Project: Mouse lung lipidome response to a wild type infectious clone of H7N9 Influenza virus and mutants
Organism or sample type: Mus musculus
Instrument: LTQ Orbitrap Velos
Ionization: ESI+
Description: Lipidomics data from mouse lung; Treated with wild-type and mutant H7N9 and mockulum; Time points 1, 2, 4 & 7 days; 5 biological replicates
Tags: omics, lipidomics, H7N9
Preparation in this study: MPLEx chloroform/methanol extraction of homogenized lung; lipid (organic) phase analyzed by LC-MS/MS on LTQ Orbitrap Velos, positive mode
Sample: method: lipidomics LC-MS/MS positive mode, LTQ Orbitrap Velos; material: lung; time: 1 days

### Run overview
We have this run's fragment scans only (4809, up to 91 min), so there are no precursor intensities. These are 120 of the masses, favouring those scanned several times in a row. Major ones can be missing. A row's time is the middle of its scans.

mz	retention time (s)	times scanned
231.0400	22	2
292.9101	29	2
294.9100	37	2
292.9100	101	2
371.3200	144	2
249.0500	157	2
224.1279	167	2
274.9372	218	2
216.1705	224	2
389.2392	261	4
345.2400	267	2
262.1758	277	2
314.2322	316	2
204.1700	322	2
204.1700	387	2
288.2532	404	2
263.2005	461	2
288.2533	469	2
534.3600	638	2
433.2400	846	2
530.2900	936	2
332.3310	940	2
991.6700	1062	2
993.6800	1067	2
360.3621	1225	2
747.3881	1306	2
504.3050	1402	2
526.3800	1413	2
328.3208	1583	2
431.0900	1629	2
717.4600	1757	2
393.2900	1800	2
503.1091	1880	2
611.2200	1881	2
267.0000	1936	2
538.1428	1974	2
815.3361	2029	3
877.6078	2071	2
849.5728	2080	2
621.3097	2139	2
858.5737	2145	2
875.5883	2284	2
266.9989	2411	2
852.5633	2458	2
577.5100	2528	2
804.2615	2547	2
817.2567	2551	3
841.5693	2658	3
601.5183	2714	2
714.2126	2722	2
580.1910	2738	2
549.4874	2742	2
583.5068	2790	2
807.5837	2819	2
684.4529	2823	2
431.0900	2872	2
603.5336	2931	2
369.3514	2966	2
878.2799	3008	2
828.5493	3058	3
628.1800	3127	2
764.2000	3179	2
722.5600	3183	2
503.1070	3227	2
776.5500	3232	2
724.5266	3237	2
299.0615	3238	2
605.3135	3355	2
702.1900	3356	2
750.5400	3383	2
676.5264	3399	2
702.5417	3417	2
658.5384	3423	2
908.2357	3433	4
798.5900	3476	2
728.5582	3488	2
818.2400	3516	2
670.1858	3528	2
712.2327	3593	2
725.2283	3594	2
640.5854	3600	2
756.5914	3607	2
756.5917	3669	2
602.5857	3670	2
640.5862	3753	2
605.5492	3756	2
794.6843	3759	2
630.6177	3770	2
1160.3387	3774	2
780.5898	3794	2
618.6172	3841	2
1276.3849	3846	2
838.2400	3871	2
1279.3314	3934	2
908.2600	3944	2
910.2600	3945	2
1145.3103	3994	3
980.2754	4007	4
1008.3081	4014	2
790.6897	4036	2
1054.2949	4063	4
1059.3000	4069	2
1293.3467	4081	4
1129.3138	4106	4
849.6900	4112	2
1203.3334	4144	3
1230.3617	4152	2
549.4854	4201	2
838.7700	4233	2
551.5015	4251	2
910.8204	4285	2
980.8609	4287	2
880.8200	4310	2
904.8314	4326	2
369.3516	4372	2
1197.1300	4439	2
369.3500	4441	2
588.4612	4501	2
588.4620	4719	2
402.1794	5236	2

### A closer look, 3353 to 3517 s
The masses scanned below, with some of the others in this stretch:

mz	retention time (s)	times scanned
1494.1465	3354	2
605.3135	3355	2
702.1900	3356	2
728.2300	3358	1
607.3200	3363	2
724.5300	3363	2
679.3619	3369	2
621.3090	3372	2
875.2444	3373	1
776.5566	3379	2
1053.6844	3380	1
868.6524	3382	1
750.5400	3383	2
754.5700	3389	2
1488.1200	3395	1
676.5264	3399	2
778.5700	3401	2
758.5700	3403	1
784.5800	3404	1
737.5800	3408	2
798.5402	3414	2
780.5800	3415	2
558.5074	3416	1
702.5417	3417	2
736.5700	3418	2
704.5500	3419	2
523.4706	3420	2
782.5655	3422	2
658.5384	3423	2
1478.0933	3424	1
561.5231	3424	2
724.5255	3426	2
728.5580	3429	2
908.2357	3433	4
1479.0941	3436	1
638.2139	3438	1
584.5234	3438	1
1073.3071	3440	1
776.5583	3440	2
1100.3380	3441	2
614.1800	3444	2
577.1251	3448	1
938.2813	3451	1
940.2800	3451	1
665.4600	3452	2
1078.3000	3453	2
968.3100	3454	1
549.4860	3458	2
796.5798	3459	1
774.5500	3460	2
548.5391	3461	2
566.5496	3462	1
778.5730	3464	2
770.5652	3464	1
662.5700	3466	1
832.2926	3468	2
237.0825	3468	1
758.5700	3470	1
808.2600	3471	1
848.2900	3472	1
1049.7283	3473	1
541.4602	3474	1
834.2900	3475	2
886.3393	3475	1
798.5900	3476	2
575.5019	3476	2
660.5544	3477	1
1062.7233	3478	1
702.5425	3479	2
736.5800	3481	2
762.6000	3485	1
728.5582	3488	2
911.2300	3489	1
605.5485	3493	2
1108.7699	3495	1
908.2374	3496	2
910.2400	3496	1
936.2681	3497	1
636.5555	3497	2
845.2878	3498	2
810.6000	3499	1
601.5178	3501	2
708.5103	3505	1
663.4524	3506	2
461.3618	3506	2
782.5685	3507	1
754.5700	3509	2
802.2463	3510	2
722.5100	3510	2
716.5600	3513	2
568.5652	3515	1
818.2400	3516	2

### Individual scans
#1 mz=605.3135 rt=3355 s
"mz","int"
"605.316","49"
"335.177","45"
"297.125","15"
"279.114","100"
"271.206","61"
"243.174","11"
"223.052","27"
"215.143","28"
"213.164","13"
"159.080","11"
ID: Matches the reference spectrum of Bis (2,4-di-tert-butylphenyl) pentaerythritol diphosphite. Formula C33H50O6P2, ion [M+H]+, structure CC(C)(C)c1ccc(OP2OCC3(CO2)COP(Oc2ccc(C(C)(C)C)cc2C(C)(C)C)OC3)c(C(C)(C)C)c1.
Peak assignments:
m/z 605.316 C33H51O6P2+ precursor
m/z 335.177 C19H28O3P+
m/z 279.114 C15H20O3P+
m/z 271.206 C19H27O+
m/z 243.174 C17H23O+
m/z 223.052 C11H12O3P+
m/z 215.143 C15H19O+
m/z 213.164 C16H21+
m/z 159.080 C11H11O+

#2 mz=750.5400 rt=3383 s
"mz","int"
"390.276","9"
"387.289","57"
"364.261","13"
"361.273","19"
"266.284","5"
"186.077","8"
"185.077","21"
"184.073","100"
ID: Composition C43H77NO7P+; not identified further. Estimated probability 0.95. Class: Glycerophospholipids.
Peak assignments:
m/z 390.276 C20H41NO4P+
m/z 387.289 C25H39O3+
m/z 364.261 C18H39NO4P+
m/z 361.273 C23H37O3+
m/z 266.284 C18H36N+
m/z 184.073 C5H15NO4P+

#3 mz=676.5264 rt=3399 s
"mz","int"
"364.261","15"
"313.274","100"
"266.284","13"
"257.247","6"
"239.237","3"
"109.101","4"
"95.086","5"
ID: C37H75NO7P+; most likely C37H74NO7P as [M+H]+. No structure assigned. Estimated probability 0.98.
Peak assignments:
m/z 364.261 C18H39NO4P+
m/z 313.274 C19H37O3+
m/z 266.284 C18H36N+
m/z 257.247 C16H33O2+
m/z 95.086 C7H11+

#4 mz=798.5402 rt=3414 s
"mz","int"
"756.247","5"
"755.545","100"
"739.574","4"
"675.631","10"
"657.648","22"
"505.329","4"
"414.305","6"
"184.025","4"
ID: Composition C45H78NNaO7P+; not identified further. This scan alone may not settle the call. Some main peaks are unassigned, so the spectrum may be mixed.

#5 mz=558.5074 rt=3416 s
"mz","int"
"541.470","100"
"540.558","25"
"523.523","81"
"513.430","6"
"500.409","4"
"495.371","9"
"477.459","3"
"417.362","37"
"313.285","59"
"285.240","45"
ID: Tentative composition C33H68NO5+.

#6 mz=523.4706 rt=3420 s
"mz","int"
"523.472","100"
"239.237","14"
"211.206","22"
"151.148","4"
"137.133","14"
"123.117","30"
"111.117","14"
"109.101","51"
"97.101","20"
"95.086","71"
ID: Composition C33H63O4+; not identified further. Estimated probability 0.96.
Peak assignments:
m/z 523.472 C33H63O4+ precursor
m/z 239.237 C16H31O+
m/z 211.206 C14H27O+
m/z 151.148 C11H19+
m/z 137.133 C10H17+
m/z 123.117 C9H15+
m/z 111.117 C8H15+
m/z 109.101 C8H13+
m/z 97.101 C7H13+
m/z 95.086 C7H11+

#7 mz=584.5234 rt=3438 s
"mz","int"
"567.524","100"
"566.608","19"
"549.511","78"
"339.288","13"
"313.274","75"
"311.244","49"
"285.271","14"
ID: Composition C35H70NO5+; not identified further. Estimated probability 0.97.
Peak assignments:
m/z 339.288 C21H39O3+
m/z 313.274 C19H37O3+

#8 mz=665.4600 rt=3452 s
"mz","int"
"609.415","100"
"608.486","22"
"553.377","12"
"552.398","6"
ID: Tentative composition C42H64O4P+. What was isolated is the M+2 isotope of that ion.

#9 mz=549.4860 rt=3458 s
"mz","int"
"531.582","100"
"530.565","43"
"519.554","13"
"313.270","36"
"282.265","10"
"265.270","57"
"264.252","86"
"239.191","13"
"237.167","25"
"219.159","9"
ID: Tentative composition C35H65O4+. This scan alone may not settle the call. Some main peaks are unassigned, so the spectrum may be mixed.

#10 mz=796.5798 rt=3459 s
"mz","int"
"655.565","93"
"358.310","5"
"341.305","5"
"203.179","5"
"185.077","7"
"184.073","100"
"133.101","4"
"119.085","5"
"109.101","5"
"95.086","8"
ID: Composition C45H83NO8P+; not identified further. Estimated probability 0.99.
Peak assignments:
m/z 655.565 C43H75O4+
m/z 358.310 C24H40NO+
m/z 341.305 C21H41O3+
m/z 203.179 C15H23+
m/z 184.073 C5H15NO4P+
m/z 133.101 C10H13+
m/z 119.085 C9H11+
m/z 109.101 C8H13+
m/z 95.086 C7H11+

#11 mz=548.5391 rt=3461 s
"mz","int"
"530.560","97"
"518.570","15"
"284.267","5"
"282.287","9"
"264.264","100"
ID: Composition C36H70NO2+; not identified further. This scan alone may not settle the call. Some main peaks are unassigned, so the spectrum may be mixed.

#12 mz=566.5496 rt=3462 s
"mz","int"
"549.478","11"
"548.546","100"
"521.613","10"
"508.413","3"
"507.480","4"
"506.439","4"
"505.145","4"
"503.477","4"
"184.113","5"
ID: Tentative composition C36H72NO3+.

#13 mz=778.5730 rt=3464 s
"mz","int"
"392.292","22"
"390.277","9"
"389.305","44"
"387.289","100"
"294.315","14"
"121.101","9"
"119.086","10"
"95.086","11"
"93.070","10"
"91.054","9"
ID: Composition C45H81NO7P+; not identified further. Estimated probability 1.00.
Peak assignments:
m/z 392.292 C20H43NO4P+
m/z 390.277 C20H41NO4P+
m/z 389.305 C25H41O3+
m/z 387.289 C25H39O3+
m/z 294.315 C20H40N+
m/z 121.101 C9H13+
m/z 119.086 C9H11+
m/z 95.086 C7H11+
m/z 93.070 C7H9+
m/z 91.054 C7H7+

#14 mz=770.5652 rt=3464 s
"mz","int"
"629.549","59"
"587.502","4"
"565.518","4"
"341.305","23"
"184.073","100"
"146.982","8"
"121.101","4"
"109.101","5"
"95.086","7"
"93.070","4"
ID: Composition C43H81NO8P+; not identified further. Estimated probability 0.91. Class: Glycerophospholipids. This scan alone may not settle the call.
Peak assignments:
m/z 629.549 C41H73O4+
m/z 587.502 C38H67O4+
m/z 341.305 C21H41O3+
m/z 184.073 C5H15NO4P+
m/z 109.101 C8H13+
m/z 95.086 C7H11+

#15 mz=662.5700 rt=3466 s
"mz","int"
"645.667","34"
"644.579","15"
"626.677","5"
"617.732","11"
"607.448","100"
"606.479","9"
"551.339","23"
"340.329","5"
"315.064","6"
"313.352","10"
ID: Composition C41H76NO5+; not identified further. This scan alone may not settle the call. Some main peaks are unassigned, so the spectrum may be mixed.

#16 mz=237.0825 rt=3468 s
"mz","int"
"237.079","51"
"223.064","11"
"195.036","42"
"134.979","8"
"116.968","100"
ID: Reads as inorganic or metal-containing ion. Estimated probability 0.93.

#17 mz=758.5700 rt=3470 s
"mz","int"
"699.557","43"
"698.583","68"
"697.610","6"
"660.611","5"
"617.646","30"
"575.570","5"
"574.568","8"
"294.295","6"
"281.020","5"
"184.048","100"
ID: Tentative composition C40H82NNaO8P+. Another ion of the same compound would help confirm this.

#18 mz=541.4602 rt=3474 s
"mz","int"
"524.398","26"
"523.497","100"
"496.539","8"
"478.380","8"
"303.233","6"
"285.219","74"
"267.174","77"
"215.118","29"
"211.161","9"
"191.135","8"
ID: Composition C36H61O3+; not identified further. This scan alone may not settle the call.

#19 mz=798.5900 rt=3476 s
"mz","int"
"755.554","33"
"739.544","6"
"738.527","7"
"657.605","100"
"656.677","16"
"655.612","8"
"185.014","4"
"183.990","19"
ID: Tentative composition C45H83NO8P+. What was isolated is the M+2 isotope of that ion.

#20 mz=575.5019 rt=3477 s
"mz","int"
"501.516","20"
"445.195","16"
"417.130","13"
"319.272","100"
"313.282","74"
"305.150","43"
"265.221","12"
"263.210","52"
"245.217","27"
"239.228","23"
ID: Composition C37H67O4+; not identified further. This scan alone may not settle the call. Some main peaks are unassigned, so the spectrum may be mixed.

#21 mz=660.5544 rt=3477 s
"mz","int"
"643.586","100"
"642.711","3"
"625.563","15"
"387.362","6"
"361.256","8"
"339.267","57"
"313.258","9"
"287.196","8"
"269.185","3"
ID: Tentative composition C41H74NO5+. This scan alone may not settle the call. Some main peaks are unassigned, so the spectrum may be mixed.

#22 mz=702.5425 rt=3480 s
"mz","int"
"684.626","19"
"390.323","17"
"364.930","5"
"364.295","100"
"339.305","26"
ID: Composition C39H77NO7P+; not identified further. This scan alone may not settle the call.

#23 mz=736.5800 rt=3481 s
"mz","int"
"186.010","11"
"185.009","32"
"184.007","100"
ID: Tentative composition C40H83NO8P+. This scan alone may not settle the call.

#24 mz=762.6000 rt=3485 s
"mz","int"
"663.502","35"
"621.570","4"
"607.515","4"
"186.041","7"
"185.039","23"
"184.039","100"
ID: A weak lead: PC 34:0, C42H84NO8P, [M+H]+. This scan alone may not settle the call. Estimated probability 0.67.
Peak assignments:
m/z 184.039 C11H6NO2+

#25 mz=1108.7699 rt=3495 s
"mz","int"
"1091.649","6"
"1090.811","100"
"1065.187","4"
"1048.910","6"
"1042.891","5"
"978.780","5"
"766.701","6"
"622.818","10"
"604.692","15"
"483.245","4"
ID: Tentative composition C58H110NO18+. This scan alone may not settle the call. Some main peaks are unassigned, so the spectrum may be mixed.

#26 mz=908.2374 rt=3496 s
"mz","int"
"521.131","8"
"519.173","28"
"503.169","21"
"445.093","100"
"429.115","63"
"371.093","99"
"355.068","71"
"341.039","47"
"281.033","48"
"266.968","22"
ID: Reads as siloxane background ion. This scan alone may not settle the call. Estimated probability 0.93.

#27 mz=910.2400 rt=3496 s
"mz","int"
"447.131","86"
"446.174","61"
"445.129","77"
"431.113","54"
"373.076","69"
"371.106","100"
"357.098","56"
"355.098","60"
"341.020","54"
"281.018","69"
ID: Reads as siloxane background ion. This scan alone may not settle the call. Estimated probability 0.93.

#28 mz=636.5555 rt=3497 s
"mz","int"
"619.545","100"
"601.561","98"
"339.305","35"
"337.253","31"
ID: Composition C39H74NO5+; not identified further. This scan alone may not settle the call. Some main peaks are unassigned, so the spectrum may be mixed.

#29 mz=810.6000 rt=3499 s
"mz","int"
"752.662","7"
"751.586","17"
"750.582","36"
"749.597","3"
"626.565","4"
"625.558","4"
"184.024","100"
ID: A weak lead: PC 38:4, C46H84NO8P, [M+H]+. Estimated probability 0.65.
Peak assignments:
m/z 750.582 C44H81NO6P+
m/z 184.024 C7H6NO5+

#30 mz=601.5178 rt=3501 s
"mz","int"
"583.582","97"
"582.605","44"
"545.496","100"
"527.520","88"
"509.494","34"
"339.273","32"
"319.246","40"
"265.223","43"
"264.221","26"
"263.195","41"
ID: Tentative composition C39H69O4+.

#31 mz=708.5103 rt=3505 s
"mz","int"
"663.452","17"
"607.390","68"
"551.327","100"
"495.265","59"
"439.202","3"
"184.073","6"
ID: Losses from the precursor: C2H7N to 663.452. Ranked ion formulas (unconfirmed): C44H71NO4P+, score 0.09.

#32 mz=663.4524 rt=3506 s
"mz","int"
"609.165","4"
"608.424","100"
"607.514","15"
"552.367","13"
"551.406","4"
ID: Composition C42H64O4P+; not identified further. This scan alone may not settle the call.

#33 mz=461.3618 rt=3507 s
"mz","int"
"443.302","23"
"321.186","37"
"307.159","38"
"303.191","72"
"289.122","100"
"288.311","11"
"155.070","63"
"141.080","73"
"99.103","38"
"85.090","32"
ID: Tentative composition C29H49O4+. This scan alone may not settle the call. Some main peaks are unassigned, so the spectrum may be mixed.

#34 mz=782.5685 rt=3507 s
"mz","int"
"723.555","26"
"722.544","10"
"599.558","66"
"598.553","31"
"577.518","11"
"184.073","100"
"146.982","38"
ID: A weak lead: PC 36:4, C44H80NO8P, [M+H]+. This scan alone may not settle the call. Estimated probability 0.67.
Peak assignments:
m/z 723.555 C42H78NO6P+•
m/z 599.558 C37H75O5+
m/z 577.518 C37H69O4+
m/z 184.073 C5H15NO4P+

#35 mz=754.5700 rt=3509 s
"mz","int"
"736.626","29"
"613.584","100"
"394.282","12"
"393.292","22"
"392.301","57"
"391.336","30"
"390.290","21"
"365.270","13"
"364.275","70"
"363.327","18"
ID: Tentative composition C43H81NO7P+. This scan alone may not settle the call. Estimated probability 0.69.
Peak assignments:
m/z 391.336 C29H43+
m/z 365.270 C22H37O4+
m/z 363.327 C24H43O2+

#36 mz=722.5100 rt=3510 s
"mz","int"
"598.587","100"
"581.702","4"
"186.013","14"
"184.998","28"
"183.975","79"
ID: Composition C41H73NO7P+; not identified further. This scan alone may not settle the call.

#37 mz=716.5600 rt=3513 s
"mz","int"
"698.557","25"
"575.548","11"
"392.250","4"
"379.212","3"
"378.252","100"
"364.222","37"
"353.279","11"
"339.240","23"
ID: C40H79NO7P+; most likely C40H78NO7P as [M+H]+. No structure assigned. This scan alone may not settle the call. Estimated probability 0.93.
Peak assignments:
m/z 339.240 C19H33NO4+•

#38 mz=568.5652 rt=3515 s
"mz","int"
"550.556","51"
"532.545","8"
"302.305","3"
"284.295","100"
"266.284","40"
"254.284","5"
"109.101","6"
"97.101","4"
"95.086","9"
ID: C36H74NO3+; most likely C36H73NO3 as [M+H]+. No structure assigned. Estimated probability 1.00. Class: Sphingolipids.
Peak assignments:
m/z 550.556 C36H72NO2+
m/z 532.545 C36H70NO+
m/z 284.295 C18H38NO+
m/z 266.284 C18H36N+
m/z 254.284 C17H36N+
m/z 109.101 C8H13+
m/z 97.101 C7H13+
m/z 95.086 C7H11+

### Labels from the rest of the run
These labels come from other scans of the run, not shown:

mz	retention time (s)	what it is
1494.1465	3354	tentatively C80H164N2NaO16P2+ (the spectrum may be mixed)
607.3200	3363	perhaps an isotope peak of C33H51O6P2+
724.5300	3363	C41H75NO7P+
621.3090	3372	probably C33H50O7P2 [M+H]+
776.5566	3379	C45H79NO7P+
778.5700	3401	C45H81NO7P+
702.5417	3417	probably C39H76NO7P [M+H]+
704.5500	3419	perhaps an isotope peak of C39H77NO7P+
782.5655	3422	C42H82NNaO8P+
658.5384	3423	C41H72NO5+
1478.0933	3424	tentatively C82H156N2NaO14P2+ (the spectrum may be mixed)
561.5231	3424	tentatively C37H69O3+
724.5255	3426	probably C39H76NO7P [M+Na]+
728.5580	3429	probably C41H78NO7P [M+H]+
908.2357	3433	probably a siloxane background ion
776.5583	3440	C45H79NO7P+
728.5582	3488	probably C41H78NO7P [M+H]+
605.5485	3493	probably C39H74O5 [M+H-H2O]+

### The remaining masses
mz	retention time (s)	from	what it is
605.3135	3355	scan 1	putatively Bis (2,4-di-tert-butylphenyl) pentaerythritol diphosphite, C33H50O6P2 [M+H]+, usually a lab contaminant
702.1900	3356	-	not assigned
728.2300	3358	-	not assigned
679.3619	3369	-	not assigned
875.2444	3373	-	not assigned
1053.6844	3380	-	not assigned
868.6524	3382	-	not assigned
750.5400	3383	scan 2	C43H77NO7P+
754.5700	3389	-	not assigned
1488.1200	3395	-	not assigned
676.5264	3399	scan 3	probably C37H74NO7P [M+H]+
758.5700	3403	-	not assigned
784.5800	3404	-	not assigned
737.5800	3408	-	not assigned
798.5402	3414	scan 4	probably C45H78NNaO7P+ (the spectrum may be mixed)
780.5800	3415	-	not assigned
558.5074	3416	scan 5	tentatively C33H68NO5+
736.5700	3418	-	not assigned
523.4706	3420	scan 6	C33H63O4+
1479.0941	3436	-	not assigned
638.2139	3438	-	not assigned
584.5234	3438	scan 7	C35H70NO5+
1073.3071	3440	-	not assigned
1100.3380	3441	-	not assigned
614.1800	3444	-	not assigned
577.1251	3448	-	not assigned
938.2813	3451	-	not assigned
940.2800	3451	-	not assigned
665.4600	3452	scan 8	perhaps an isotope peak of C42H64O4P+
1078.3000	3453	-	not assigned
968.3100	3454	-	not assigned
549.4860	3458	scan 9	tentatively C35H65O4+ (the spectrum may be mixed)
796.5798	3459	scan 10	C45H83NO8P+
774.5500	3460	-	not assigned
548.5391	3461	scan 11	probably C36H70NO2+ (the spectrum may be mixed)
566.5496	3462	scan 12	tentatively C36H72NO3+
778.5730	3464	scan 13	C45H81NO7P+
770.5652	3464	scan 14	probably C43H81NO8P+
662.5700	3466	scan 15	probably C41H76NO5+ (the spectrum may be mixed)
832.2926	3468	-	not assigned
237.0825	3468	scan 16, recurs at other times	probably an inorganic or metal-containing ion (perhaps background, or a peak's tail)
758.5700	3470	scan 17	tentatively C40H82NNaO8P+
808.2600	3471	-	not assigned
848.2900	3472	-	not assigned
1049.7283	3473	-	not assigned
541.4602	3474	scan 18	probably C36H61O3+
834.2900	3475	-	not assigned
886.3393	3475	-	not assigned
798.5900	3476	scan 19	perhaps an isotope peak of C45H83NO8P+
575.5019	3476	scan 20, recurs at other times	probably C37H67O4+ (the spectrum may be mixed) (perhaps background, or a peak's tail)
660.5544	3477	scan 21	tentatively C41H74NO5+ (the spectrum may be mixed)
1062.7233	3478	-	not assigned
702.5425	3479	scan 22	probably C39H77NO7P+
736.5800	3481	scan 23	tentatively C40H83NO8P+
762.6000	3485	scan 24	tentatively PC 34:0, C42H84NO8P [M+H]+
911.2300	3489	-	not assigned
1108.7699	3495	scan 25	tentatively C58H110NO18+ (the spectrum may be mixed)
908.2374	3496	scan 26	probably a siloxane background ion
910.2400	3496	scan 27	probably a siloxane background ion
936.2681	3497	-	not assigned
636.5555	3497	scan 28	probably C39H74NO5+ (the spectrum may be mixed)
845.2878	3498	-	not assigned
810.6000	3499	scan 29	tentatively PC 38:4, C46H84NO8P [M+H]+
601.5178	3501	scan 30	tentatively C39H69O4+
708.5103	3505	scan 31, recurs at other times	not assigned (perhaps background, or a peak's tail)
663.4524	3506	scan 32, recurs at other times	probably C42H64O4P+ (perhaps background, or a peak's tail)
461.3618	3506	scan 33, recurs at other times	tentatively C29H49O4+ (the spectrum may be mixed) (perhaps background, or a peak's tail)
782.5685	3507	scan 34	tentatively PC 36:4, C44H80NO8P [M+H]+
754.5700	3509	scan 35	tentatively C43H81NO7P+
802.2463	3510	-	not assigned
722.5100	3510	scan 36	probably C41H73NO7P+
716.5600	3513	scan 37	probably C40H78NO7P [M+H]+
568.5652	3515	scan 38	probably C36H73NO3 [M+H]+
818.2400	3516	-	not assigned